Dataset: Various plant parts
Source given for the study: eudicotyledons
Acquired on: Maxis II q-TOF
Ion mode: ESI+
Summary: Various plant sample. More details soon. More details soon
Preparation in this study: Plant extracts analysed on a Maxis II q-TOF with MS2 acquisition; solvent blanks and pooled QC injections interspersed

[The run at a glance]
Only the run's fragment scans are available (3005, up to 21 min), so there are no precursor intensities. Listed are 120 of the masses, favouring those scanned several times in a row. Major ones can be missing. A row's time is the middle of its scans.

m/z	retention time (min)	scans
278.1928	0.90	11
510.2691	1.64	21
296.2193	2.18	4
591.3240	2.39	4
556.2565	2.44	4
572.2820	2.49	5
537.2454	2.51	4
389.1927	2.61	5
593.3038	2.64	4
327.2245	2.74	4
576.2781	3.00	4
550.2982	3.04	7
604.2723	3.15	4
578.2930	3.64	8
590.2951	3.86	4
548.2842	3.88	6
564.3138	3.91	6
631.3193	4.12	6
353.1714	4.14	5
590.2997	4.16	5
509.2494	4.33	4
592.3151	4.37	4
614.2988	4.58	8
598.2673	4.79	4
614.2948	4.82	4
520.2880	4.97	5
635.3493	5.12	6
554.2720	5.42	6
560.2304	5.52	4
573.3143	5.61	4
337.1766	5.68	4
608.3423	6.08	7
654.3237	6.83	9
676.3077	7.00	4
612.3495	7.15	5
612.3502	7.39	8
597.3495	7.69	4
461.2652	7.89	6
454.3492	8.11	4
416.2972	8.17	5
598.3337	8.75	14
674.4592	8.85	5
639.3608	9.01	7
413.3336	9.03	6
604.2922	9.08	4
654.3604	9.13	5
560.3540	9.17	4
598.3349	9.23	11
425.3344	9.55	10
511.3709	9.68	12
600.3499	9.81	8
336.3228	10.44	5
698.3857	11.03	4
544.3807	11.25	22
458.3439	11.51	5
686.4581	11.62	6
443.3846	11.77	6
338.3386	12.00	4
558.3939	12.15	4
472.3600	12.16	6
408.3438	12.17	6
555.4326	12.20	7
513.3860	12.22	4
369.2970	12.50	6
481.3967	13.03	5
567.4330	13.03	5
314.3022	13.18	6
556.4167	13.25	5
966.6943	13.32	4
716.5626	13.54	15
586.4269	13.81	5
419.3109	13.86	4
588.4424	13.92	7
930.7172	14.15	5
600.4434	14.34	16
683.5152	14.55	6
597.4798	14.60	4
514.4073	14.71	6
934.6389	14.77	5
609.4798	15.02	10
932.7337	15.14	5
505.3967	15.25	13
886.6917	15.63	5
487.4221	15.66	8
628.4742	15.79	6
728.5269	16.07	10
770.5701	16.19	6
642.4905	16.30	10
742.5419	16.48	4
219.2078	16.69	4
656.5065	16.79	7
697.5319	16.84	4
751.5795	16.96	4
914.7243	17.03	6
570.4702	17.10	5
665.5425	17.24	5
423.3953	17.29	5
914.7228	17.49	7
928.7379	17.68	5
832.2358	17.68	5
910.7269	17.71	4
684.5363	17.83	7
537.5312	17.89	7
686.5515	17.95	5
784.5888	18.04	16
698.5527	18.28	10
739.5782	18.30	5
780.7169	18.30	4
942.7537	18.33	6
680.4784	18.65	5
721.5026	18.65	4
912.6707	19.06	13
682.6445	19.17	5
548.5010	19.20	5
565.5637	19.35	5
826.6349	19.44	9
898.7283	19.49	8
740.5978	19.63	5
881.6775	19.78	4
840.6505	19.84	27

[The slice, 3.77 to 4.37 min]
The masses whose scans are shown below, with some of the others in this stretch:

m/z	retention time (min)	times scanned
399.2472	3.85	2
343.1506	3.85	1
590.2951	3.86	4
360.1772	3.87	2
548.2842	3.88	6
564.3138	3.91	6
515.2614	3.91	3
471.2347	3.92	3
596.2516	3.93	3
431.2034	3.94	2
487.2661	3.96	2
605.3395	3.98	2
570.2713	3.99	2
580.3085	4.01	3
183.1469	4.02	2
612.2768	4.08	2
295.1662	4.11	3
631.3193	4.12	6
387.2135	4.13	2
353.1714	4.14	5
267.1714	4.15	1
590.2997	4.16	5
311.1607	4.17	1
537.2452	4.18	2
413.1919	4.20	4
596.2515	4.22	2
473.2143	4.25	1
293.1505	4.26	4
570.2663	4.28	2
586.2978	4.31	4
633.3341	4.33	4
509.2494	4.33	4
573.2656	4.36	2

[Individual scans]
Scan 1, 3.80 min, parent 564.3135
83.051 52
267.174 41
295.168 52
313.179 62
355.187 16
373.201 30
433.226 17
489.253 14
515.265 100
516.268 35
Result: Likely formula C30H42O9 ([M+NH4]+, ion C30H46NO9+). Likely class: Prenol lipids.
Peak assignments: 515.265 C29H39O8+ | 373.201 C22H29O5+ (C8H17NO4 lost) | 355.187 C22H27O4+ | 313.179 C20H25O3+ | 295.168 C20H23O2+ | 267.174 C19H23O+
Chance of each structure for C30H42O9 [M+NH4]+: CC=C(C)C(=O)OC1C(C)=CC23OC2(CC(C)C3OC(C)=O)C(=O)C(C)C(OC(C)=O)C2C(C1OC)C2(C)C (0.15) | CC=C(C)C(=O)OC1C(C)C(=O)C23CC(C)C(OC(C)=O)C2(C=C(C)C(OC(C)=O)C(OC)C2C1C2(C)C)O3 (in silico) (0.04) | something else (0.81)

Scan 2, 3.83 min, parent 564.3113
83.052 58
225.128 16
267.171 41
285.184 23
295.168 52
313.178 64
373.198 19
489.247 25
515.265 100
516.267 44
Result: Likely formula C30H42O9 ([M+NH4]+, ion C30H46NO9+). Likely class: Prenol lipids.
Peak assignments: 515.265 C29H39O8+ | 489.247 C27H37O8+ (C3H9NO lost) | 373.198 C22H29O5+ (C8H17NO4 lost) | 313.178 C20H25O3+ | 295.168 C20H23O2+ | 285.184 C19H25O2+ | 267.171 C19H23O+ | 225.128 C16H17O+
Chance of each structure for C30H42O9 [M+NH4]+: CC=C(C)C(=O)OC1C(C)=CC23OC2(CC(C)C3OC(C)=O)C(=O)C(C)C(OC(C)=O)C2C(C1OC)C2(C)C (0.15) | CC=C(C)C(=O)OC1C(C)C(=O)C23CC(C)C(OC(C)=O)C2(C=C(C)C(OC(C)=O)C(OC)C2C1C2(C)C)O3 (in silico) (0.04) | something else (0.81)

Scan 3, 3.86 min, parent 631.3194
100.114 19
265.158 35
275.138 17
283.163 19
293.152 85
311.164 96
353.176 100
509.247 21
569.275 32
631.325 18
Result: Best ion formula, uncertain: C33H47N2O10+. This ion alone may not settle the call.
Peak assignments: 631.325 precursor | 569.275 C32H41O9+ (CH6N2O lost) | 311.164 C20H23O3+ | 283.163 C14H23N2O4+ | 275.138 C15H19N2O3+ | 265.158 C19H21O+

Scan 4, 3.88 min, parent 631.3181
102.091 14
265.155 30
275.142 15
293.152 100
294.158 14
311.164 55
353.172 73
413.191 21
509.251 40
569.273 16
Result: Best ion formula, uncertain: C33H47N2O10+. This ion alone may not settle the call.
Peak assignments: 569.273 C32H41O9+ (CH6N2O lost) | 311.164 C20H23O3+ | 265.155 C14H21N2O3+ | 102.091 C5H12NO+

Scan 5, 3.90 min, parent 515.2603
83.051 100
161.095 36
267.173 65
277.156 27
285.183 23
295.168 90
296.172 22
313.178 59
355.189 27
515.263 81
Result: Best ion formula, uncertain: C29H39O8+. Likely class: Prenol lipids.
Peak assignments: 515.263 precursor | 355.189 C22H27O4+ (C7H12O4 lost) | 313.178 C20H25O3+ | 295.168 C20H23O2+ | 285.183 C19H25O2+ | 277.156 C20H21O+ | 267.173 C19H23O+ | 161.095 C11H13O+

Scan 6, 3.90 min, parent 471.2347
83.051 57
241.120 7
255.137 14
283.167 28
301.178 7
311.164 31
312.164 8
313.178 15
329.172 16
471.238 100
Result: Best ion formula, uncertain: C27H35O7+.
Peak assignments: 471.238 precursor | 329.172 C20H25O4+ (C7H10O3 lost) | 313.178 C20H25O3+ (C7H10O4 lost) | 311.164 C20H23O3+ (C7H12O4 lost) | 301.178 C19H25O3+ (C8H10O4 lost) | 283.167 C19H23O2+ (C8H12O5 lost) | 255.137 C17H19O2+ | 241.120 C16H17O2+

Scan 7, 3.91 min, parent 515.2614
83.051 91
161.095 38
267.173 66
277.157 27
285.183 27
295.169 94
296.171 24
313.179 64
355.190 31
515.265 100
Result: Best ion formula, uncertain: C29H39O8+. Likely class: Prenol lipids.
Peak assignments: 515.265 precursor | 355.190 C22H27O4+ (C7H12O4 lost) | 313.179 C20H25O3+ | 295.169 C20H23O2+ | 285.183 C19H25O2+ | 277.157 C20H21O+ | 267.173 C19H23O+ | 161.095 C11H13O+

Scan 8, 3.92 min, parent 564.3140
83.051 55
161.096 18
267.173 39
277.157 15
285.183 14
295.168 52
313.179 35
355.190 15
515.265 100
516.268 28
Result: Likely formula C30H42O9 ([M+NH4]+, ion C30H46NO9+). Likely class: Prenol lipids.
Peak assignments: 515.265 C29H39O8+ | 355.190 C22H27O4+ | 313.179 C20H25O3+ | 295.168 C20H23O2+ | 285.183 C19H25O2+ | 277.157 C20H21O+ | 267.173 C19H23O+ | 161.096 C11H13O+
Chance of each structure for C30H42O9 [M+NH4]+: CC=C(C)C(=O)OC1C(C)=CC23OC2(CC(C)C3OC(C)=O)C(=O)C(C)C(OC(C)=O)C2C(C1OC)C2(C)C (0.09) | CC=C(C)C(=O)OC1C(C)C(=O)C23CC(C)C(OC(C)=O)C2(C=C(C)C(OC(C)=O)C(OC)C2C1C2(C)C)O3 (in silico) (0.05) | something else (0.86)

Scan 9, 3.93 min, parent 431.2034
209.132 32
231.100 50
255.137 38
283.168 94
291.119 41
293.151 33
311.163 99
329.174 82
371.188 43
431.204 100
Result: Ion formula C24H31O7+; adduct and structure open.
Peak assignments: 431.204 precursor | 371.188 C22H27O5+ (C2H4O2 lost) | 329.174 C20H25O4+ (C4H6O3 lost) | 311.163 C20H23O3+ (C4H8O4 lost) | 293.151 C20H21O2+ (C4H10O5 lost) | 291.119 C16H19O5+ (C8H12O2 lost) | 283.168 C19H23O2+ (C5H8O5 lost) | 255.137 C17H19O2+ (C7H12O5 lost) | 231.100 C14H15O3+ | 209.132 C16H17+

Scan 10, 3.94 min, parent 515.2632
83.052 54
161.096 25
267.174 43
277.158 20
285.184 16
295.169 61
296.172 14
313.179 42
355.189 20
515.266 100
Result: Best ion formula, uncertain: C29H39O8+. Likely class: Prenol lipids.
Peak assignments: 515.266 precursor | 355.189 C22H27O4+ (C7H12O4 lost) | 313.179 C20H25O3+ | 295.169 C20H23O2+ | 285.184 C19H25O2+ | 277.158 C20H21O+ | 267.174 C19H23O+ | 161.096 C11H13O+

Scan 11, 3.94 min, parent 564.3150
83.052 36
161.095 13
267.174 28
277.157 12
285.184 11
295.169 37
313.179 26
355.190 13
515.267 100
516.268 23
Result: Likely formula C30H42O9 ([M+NH4]+, ion C30H46NO9+). Likely class: Prenol lipids.
Peak assignments: 515.267 C29H39O8+ | 355.190 C22H27O4+ | 313.179 C20H25O3+ | 295.169 C20H23O2+ | 285.184 C19H25O2+ | 277.157 C20H21O+ | 267.174 C19H23O+ | 161.095 C11H13O+
Chance of each structure for C30H42O9 [M+NH4]+: CC=C(C)C(=O)OC1C(C)=CC23OC2(CC(C)C3OC(C)=O)C(=O)C(C)C(OC(C)=O)C2C(C1OC)C2(C)C (0.09) | CC=C(C)C(=O)OC1C(C)C(=O)C23CC(C)C(OC(C)=O)C2(C=C(C)C(OC(C)=O)C(OC)C2C1C2(C)C)O3 (in silico) (0.05) | something else (0.86)

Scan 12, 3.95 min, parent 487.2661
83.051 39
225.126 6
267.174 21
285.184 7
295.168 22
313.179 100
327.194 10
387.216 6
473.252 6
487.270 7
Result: Low-mass fragments fit 83.051 C5H7O+. Ranked ion formulas (unconfirmed): C28H39O7+ 0.16. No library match.

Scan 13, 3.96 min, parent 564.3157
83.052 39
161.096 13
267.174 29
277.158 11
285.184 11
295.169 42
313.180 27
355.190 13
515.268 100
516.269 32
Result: Likely formula C30H42O9 ([M+NH4]+, ion C30H46NO9+). Likely class: Prenol lipids.
Peak assignments: 515.268 C29H39O8+ | 355.190 C22H27O4+ | 313.180 C20H25O3+ | 295.169 C20H23O2+ | 285.184 C19H25O2+ | 277.158 C20H21O+ | 267.174 C19H23O+ | 161.096 C11H13O+
Chance of each structure for C30H42O9 [M+NH4]+: CC=C(C)C(=O)OC1C(C)=CC23OC2(CC(C)C3OC(C)=O)C(=O)C(C)C(OC(C)=O)C2C(C1OC)C2(C)C (0.09) | CC=C(C)C(=O)OC1C(C)C(=O)C23CC(C)C(OC(C)=O)C2(C=C(C)C(OC(C)=O)C(OC)C2C1C2(C)C)O3 (in silico) (0.05) | something else (0.86)

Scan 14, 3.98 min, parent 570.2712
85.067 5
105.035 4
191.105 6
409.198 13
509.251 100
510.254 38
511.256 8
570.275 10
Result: Likely formula C31H36O9 ([M+NH4]+, ion C31H40NO9+). Likely class: Prenol lipids. This scan alone may not settle the call.
Peak assignments: 570.275 precursor | 509.251 C30H37O7+ (CH3NO2 lost) | 409.198 C25H29O5+ (C6H11NO4 lost) | 191.105 C12H15O2+ | 105.035 C7H5O+ | 85.067 C5H9O+

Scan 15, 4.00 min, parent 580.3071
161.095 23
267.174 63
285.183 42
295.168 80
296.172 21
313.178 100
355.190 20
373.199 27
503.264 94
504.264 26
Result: Ion formula C30H46NO10+; adduct and structure open. Likely class: Prenol lipids.
Peak assignments: 504.264 C27H38NO8+ (C3H8O2 lost) | 503.264 C28H39O8+ (C2H7NO2 lost) | 373.199 C22H29O5+ | 355.190 C22H27O4+ | 313.178 C20H25O3+ | 295.168 C20H23O2+ | 285.183 C19H25O2+ | 267.174 C19H23O+ | 161.095 C11H13O+

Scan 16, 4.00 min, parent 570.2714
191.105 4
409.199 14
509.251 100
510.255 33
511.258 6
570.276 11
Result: Likely formula C31H36O9 ([M+NH4]+, ion C31H40NO9+). This scan alone may not settle the call.
Peak assignments: 509.251 C30H37O7+ (CH3NO2 lost) | 409.199 C25H29O5+ (C6H11NO4 lost) | 191.105 C12H15O2+

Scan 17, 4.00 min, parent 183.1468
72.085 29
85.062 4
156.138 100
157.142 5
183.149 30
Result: Likely formula C10H18N2O ([M+H]+, ion C10H19N2O+).
Peak assignments: 183.149 precursor | 156.138 C9H18NO+ (HCN lost)
Chance of each structure: N-(1-cyano-2-methylpropyl)-3-methylbutanamide, CC(C)CC(=O)NC(C#N)C(C)C as [M+H]+ (0.08) | Valrocemide, CCCC(CCC)C(=O)NCC(N)=O as [M+H-H2O]+ (0.04) | N-(1-cyano-2-methylpropyl)-2,2-dimethylpropanamide, CC(C)C(C#N)NC(=O)C(C)(C)C as [M+H]+ (0.04) | something else (0.84)

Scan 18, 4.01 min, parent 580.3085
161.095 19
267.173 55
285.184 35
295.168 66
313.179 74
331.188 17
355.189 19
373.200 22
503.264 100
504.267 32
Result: Likely formula C30H42O10 ([M+NH4]+, ion C30H46NO10+). Likely class: Prenol lipids.
Peak assignments: 503.264 C28H39O8+ (C2H7NO2 lost) | 373.200 C22H29O5+ | 355.189 C22H27O4+ | 331.188 C20H27O4+ | 313.179 C20H25O3+ | 295.168 C20H23O2+ | 285.184 C19H25O2+ | 267.173 C19H23O+ | 161.095 C11H13O+

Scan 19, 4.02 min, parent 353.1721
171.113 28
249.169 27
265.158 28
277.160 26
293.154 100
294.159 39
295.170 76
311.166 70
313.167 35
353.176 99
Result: Best ion formula, uncertain: C22H25O4+. Possibly formed in the source.
Peak assignments: 353.176 precursor | 311.166 C20H23O3+ (C2H2O lost) | 295.170 C20H23O2+ (C2H2O2 lost) | 293.154 C20H21O2+ (C2H4O2 lost) | 277.160 C20H21O+ (C2H4O3 lost) | 265.158 C19H21O+ (C3H4O3 lost)

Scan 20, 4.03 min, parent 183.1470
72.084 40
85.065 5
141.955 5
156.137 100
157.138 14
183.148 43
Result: Likely formula C10H18N2O ([M+H]+, ion C10H19N2O+).
Peak assignments: 183.148 precursor | 156.137 C9H18NO+ (HCN lost) | 85.065 C5H9O+ (C5H10N2 lost)
Chance of each structure: N-(1-cyano-2-methylpropyl)-3-methylbutanamide, CC(C)CC(=O)NC(C#N)C(C)C as [M+H]+ (0.08) | Valrocemide, CCCC(CCC)C(=O)NCC(N)=O as [M+H-H2O]+ (0.04) | N-(1-cyano-2-methylpropyl)-2,2-dimethylpropanamide, CC(C)C(C#N)NC(=O)C(C)(C)C as [M+H]+ (0.04) | something else (0.84)

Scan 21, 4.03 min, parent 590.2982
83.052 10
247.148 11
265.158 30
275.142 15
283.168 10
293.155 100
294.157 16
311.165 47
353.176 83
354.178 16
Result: Likely formula C31H40O10 ([M+NH4]+, ion C31H44NO10+). Likely class: Prenol lipids.
Peak assignments: 311.165 C20H23O3+ | 293.155 C20H21O2+ | 283.168 C19H23O2+ | 275.142 C20H19O+ | 265.158 C19H21O+ | 247.148 C19H19+

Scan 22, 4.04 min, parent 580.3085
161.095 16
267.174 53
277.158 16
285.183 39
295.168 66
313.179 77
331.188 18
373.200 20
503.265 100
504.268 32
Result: Likely formula C30H42O10 ([M+NH4]+, ion C30H46NO10+). Likely class: Prenol lipids.
Peak assignments: 503.265 C28H39O8+ (C2H7NO2 lost) | 373.200 C22H29O5+ | 331.188 C20H27O4+ | 313.179 C20H25O3+ | 295.168 C20H23O2+ | 285.183 C19H25O2+ | 277.158 C20H21O+ | 267.174 C19H23O+ | 161.095 C11H13O+

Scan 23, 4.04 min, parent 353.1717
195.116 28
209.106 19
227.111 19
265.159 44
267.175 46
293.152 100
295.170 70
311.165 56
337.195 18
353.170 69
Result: Best ion formula, uncertain: C22H25O4+. Possibly formed in the source.
Peak assignments: 353.170 precursor | 311.165 C20H23O3+ (C2H2O lost) | 295.170 C20H23O2+ (C2H2O2 lost) | 293.152 C20H21O2+ (C2H4O2 lost) | 267.175 C19H23O+ (C3H2O3 lost) | 265.159 C19H21O+ (C3H4O3 lost) | 195.116 C15H15+ (C7H10O4 lost)

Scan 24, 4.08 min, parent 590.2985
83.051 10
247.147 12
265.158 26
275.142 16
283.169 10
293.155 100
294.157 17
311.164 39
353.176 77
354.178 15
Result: Likely formula C31H40O10 ([M+NH4]+, ion C31H44NO10+). Likely class: Prenol lipids.
Peak assignments: 353.176 C22H25O4+ | 311.164 C20H23O3+ | 293.155 C20H21O2+ | 283.169 C19H23O2+ | 275.142 C20H19O+ | 265.158 C19H21O+ | 247.147 C19H19+

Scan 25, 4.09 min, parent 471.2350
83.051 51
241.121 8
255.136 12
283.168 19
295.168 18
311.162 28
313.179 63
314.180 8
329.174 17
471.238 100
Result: Best ion formula, uncertain: C27H35O7+.
Peak assignments: 471.238 precursor | 329.174 C20H25O4+ (C7H10O3 lost) | 313.179 C20H25O3+ (C7H10O4 lost) | 311.162 C20H23O3+ (C7H12O4 lost) | 295.168 C20H23O2+ (C7H12O5 lost) | 283.168 C19H23O2+ (C8H12O5 lost) | 255.136 C17H19O2+ | 241.121 C16H17O2+

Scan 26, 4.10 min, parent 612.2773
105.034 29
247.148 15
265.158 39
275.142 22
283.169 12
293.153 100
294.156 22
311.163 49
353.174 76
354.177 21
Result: Likely formula C33H38O10 ([M+NH4]+, ion C33H42NO10+).
Peak assignments: 353.174 C22H25O4+ | 311.163 C20H23O3+ | 293.153 C20H21O2+ | 283.169 C19H23O2+ | 275.142 C20H19O+ | 265.158 C19H21O+ | 247.148 C19H19+ | 105.034 C7H5O+

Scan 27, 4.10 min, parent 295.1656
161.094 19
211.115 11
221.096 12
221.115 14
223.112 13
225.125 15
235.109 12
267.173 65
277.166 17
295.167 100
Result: Best ion formula, uncertain: C20H23O2+. This scan alone may not settle the call.
Peak assignments: 295.167 precursor | 267.173 C19H23O+ (CO lost) | 235.109 C17H15O+ (C3H8O lost) | 225.125 C16H17O+ (C4H6O lost) | 223.112 C16H15O+ (C4H8O lost) | 221.096 C16H13O+ (C4H10O lost) | 161.094 C11H13O+ (C9H10O lost)

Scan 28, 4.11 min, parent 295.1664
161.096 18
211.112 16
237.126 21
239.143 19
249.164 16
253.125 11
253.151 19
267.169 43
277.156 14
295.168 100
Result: Ion formula C20H23O2+; adduct and structure open. This scan alone may not settle the call.

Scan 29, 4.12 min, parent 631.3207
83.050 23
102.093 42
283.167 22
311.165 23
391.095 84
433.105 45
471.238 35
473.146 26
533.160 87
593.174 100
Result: Best ion formula, uncertain: C33H47N2O10+. This ion alone may not settle the call.
Peak assignments: 473.146 C24H25O10+ (C9H22N2 lost) | 471.238 C27H35O7+ (C6H12N2O3 lost) | 311.165 C20H23O3+ | 102.093 C5H12NO+ | 83.050 C5H7O+

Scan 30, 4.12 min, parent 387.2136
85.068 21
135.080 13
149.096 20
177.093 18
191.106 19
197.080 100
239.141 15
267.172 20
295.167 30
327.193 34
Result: Best ion formula, uncertain: C21H32NaO5+. This ion alone may not settle the call.
Peak assignments: 327.193 C19H28NaO3+ (C2H4O2 lost) | 239.141 C15H20NaO+ (C6H12O4 lost) | 149.096 C10H13O+ | 135.080 C9H11O+

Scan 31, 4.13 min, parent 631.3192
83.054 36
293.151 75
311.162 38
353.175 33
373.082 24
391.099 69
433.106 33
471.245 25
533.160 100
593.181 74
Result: No formula scored well. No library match.

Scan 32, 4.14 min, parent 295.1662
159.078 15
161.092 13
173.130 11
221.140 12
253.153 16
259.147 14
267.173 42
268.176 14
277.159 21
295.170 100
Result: Best ion formula, uncertain: C20H23O2+. This scan alone may not settle the call.
Peak assignments: 295.170 precursor | 277.159 C20H21O+ (H2O lost) | 267.173 C19H23O+ (CO lost) | 259.147 C20H19+ (2 H2O lost) | 173.130 C13H17+ (C7H6O2 lost) | 159.078 C11H11O+ (C9H12O lost)

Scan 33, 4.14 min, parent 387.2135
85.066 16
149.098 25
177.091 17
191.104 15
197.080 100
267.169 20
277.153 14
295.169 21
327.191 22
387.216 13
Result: Best ion formula, uncertain: C21H32NaO5+. This ion alone may not settle the call.
Peak assignments: 387.216 precursor | 327.191 C19H28NaO3+ (C2H4O2 lost) | 267.169 C17H24NaO+ (C4H8O4 lost) | 191.104 C10H16NaO2+ (C11H16O3 lost) | 177.091 C11H13O2+ | 85.066 C5H9O+

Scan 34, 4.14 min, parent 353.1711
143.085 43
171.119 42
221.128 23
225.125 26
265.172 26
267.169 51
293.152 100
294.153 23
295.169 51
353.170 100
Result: Best ion formula, uncertain: C20H26NaO4+.
Peak assignments: 353.170 precursor | 267.169 C17H24NaO+ (C3H2O3 lost) | 143.085 C11H11+

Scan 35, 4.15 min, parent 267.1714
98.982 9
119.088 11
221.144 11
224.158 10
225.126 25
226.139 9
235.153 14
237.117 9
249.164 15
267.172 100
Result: Best ion formula, uncertain: C19H23O+. This scan alone may not settle the call.

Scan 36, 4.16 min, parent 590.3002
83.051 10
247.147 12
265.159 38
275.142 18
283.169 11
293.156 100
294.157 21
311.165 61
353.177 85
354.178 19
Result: Likely formula C31H40O10 ([M+NH4]+, ion C31H44NO10+). Likely class: Prenol lipids.
Peak assignments: 311.165 C20H23O3+ | 283.169 C19H23O2+ | 275.142 C20H19O+ | 265.159 C19H21O+ | 247.147 C19H19+

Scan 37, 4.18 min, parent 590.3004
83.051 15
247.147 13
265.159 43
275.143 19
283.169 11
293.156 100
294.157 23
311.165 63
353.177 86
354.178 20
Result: Likely formula C31H40O10 ([M+NH4]+, ion C31H44NO10+). Likely class: Prenol lipids.
Peak assignments: 311.165 C20H23O3+ | 283.169 C19H23O2+ | 275.143 C20H19O+ | 265.159 C19H21O+ | 247.147 C19H19+

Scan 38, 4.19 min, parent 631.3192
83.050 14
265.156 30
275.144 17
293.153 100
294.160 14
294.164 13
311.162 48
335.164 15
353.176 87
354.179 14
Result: Best ion formula, uncertain: C33H47N2O10+. This ion alone may not settle the call.
Peak assignments: 335.164 C22H23O3+ | 293.153 C20H21O2+ | 275.144 C20H19O+ | 83.050 C5H7O+

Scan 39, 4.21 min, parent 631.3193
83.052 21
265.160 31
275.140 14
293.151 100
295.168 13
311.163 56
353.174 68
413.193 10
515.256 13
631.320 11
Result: Best ion formula, uncertain: C33H47N2O10+. This ion alone may not settle the call.
Peak assignments: 631.320 precursor | 265.160 C19H21O+

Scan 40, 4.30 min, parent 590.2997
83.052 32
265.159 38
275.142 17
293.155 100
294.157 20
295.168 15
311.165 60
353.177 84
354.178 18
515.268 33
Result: Likely formula C31H40O10 ([M+NH4]+, ion C31H44NO10+). Likely class: Prenol lipids.
Peak assignments: 515.268 C29H39O8+ (C2H5NO2 lost) | 311.165 C20H23O3+ | 295.168 C20H23O2+ | 275.142 C20H19O+ | 265.159 C19H21O+

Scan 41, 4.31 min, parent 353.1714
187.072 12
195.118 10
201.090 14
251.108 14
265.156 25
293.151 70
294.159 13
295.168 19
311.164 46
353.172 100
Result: Ion formula C22H25O4+; adduct and structure open. Possibly formed in the source.
Peak assignments: 353.172 precursor | 311.164 C20H23O3+ (C2H2O lost) | 295.168 C20H23O2+ (C2H2O2 lost) | 293.151 C20H21O2+ (C2H4O2 lost) | 265.156 C19H21O+ (C3H4O3 lost) | 251.108 C17H15O2+ (C5H10O2 lost) | 201.090 C13H13O2+ (C9H12O2 lost) | 195.118 C15H15+ (C7H10O4 lost)

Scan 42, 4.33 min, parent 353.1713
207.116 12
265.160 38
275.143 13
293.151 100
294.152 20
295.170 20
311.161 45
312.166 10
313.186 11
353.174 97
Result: Ion formula C22H25O4+; adduct and structure open. Possibly formed in the source.
Peak assignments: 353.174 precursor | 311.161 C20H23O3+ (C2H2O lost) | 295.170 C20H23O2+ (C2H2O2 lost) | 293.151 C20H21O2+ (C2H4O2 lost) | 275.143 C20H19O+ (C2H6O3 lost) | 265.160 C19H21O+ (C3H4O3 lost) | 207.116 C16H15+ (C6H10O4 lost)

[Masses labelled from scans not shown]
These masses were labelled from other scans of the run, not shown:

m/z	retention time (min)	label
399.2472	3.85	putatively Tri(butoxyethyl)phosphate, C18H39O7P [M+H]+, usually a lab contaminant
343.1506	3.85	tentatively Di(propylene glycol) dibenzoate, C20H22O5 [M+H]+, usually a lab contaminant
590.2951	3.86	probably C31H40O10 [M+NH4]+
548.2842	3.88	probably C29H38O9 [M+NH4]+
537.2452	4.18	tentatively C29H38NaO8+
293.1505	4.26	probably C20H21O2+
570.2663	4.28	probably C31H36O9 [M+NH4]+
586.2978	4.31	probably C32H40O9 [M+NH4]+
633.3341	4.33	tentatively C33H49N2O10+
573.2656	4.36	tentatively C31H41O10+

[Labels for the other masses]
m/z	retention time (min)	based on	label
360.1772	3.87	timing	probably [M+NH4]+ of the molecule that gives 343.1506 (tentatively Di(propylene glycol) dibenzoate), usually a lab contaminant
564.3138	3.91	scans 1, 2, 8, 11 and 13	probably C30H42O9 [M+NH4]+
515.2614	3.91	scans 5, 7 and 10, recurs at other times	tentatively C29H39O8+ (perhaps background, or a peak's tail)
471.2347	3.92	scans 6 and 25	tentatively C27H35O7+
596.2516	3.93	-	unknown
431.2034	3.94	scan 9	C24H31O7+
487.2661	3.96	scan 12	unknown
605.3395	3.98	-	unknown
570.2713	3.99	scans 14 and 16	probably C31H36O9 [M+NH4]+
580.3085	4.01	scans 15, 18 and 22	probably C30H42O10 [M+NH4]+
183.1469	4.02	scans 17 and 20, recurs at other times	probably C10H18N2O [M+H]+ (perhaps background, or a peak's tail)
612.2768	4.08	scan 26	probably C33H38O10 [M+NH4]+
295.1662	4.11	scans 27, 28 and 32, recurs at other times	tentatively C20H23O2+ (perhaps background, or a peak's tail)
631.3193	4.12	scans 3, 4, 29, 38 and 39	tentatively C33H47N2O10+
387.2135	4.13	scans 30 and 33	tentatively C21H32NaO5+
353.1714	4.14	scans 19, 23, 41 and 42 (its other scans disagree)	tentatively C22H25O4+
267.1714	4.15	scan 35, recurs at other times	tentatively C19H23O+ (perhaps background, or a peak's tail)
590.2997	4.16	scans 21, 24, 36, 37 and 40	probably C31H40O10 [M+NH4]+
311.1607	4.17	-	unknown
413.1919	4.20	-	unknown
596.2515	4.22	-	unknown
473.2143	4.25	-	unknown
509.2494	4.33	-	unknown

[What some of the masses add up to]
- At 3.85 min, 2 masses probably come from one molecule, tentatively Di(propylene glycol) dibenzoate (C20H22O5), usually a lab contaminant: 343.1506 [M+H]+ and 360.1772 [M+NH4]+.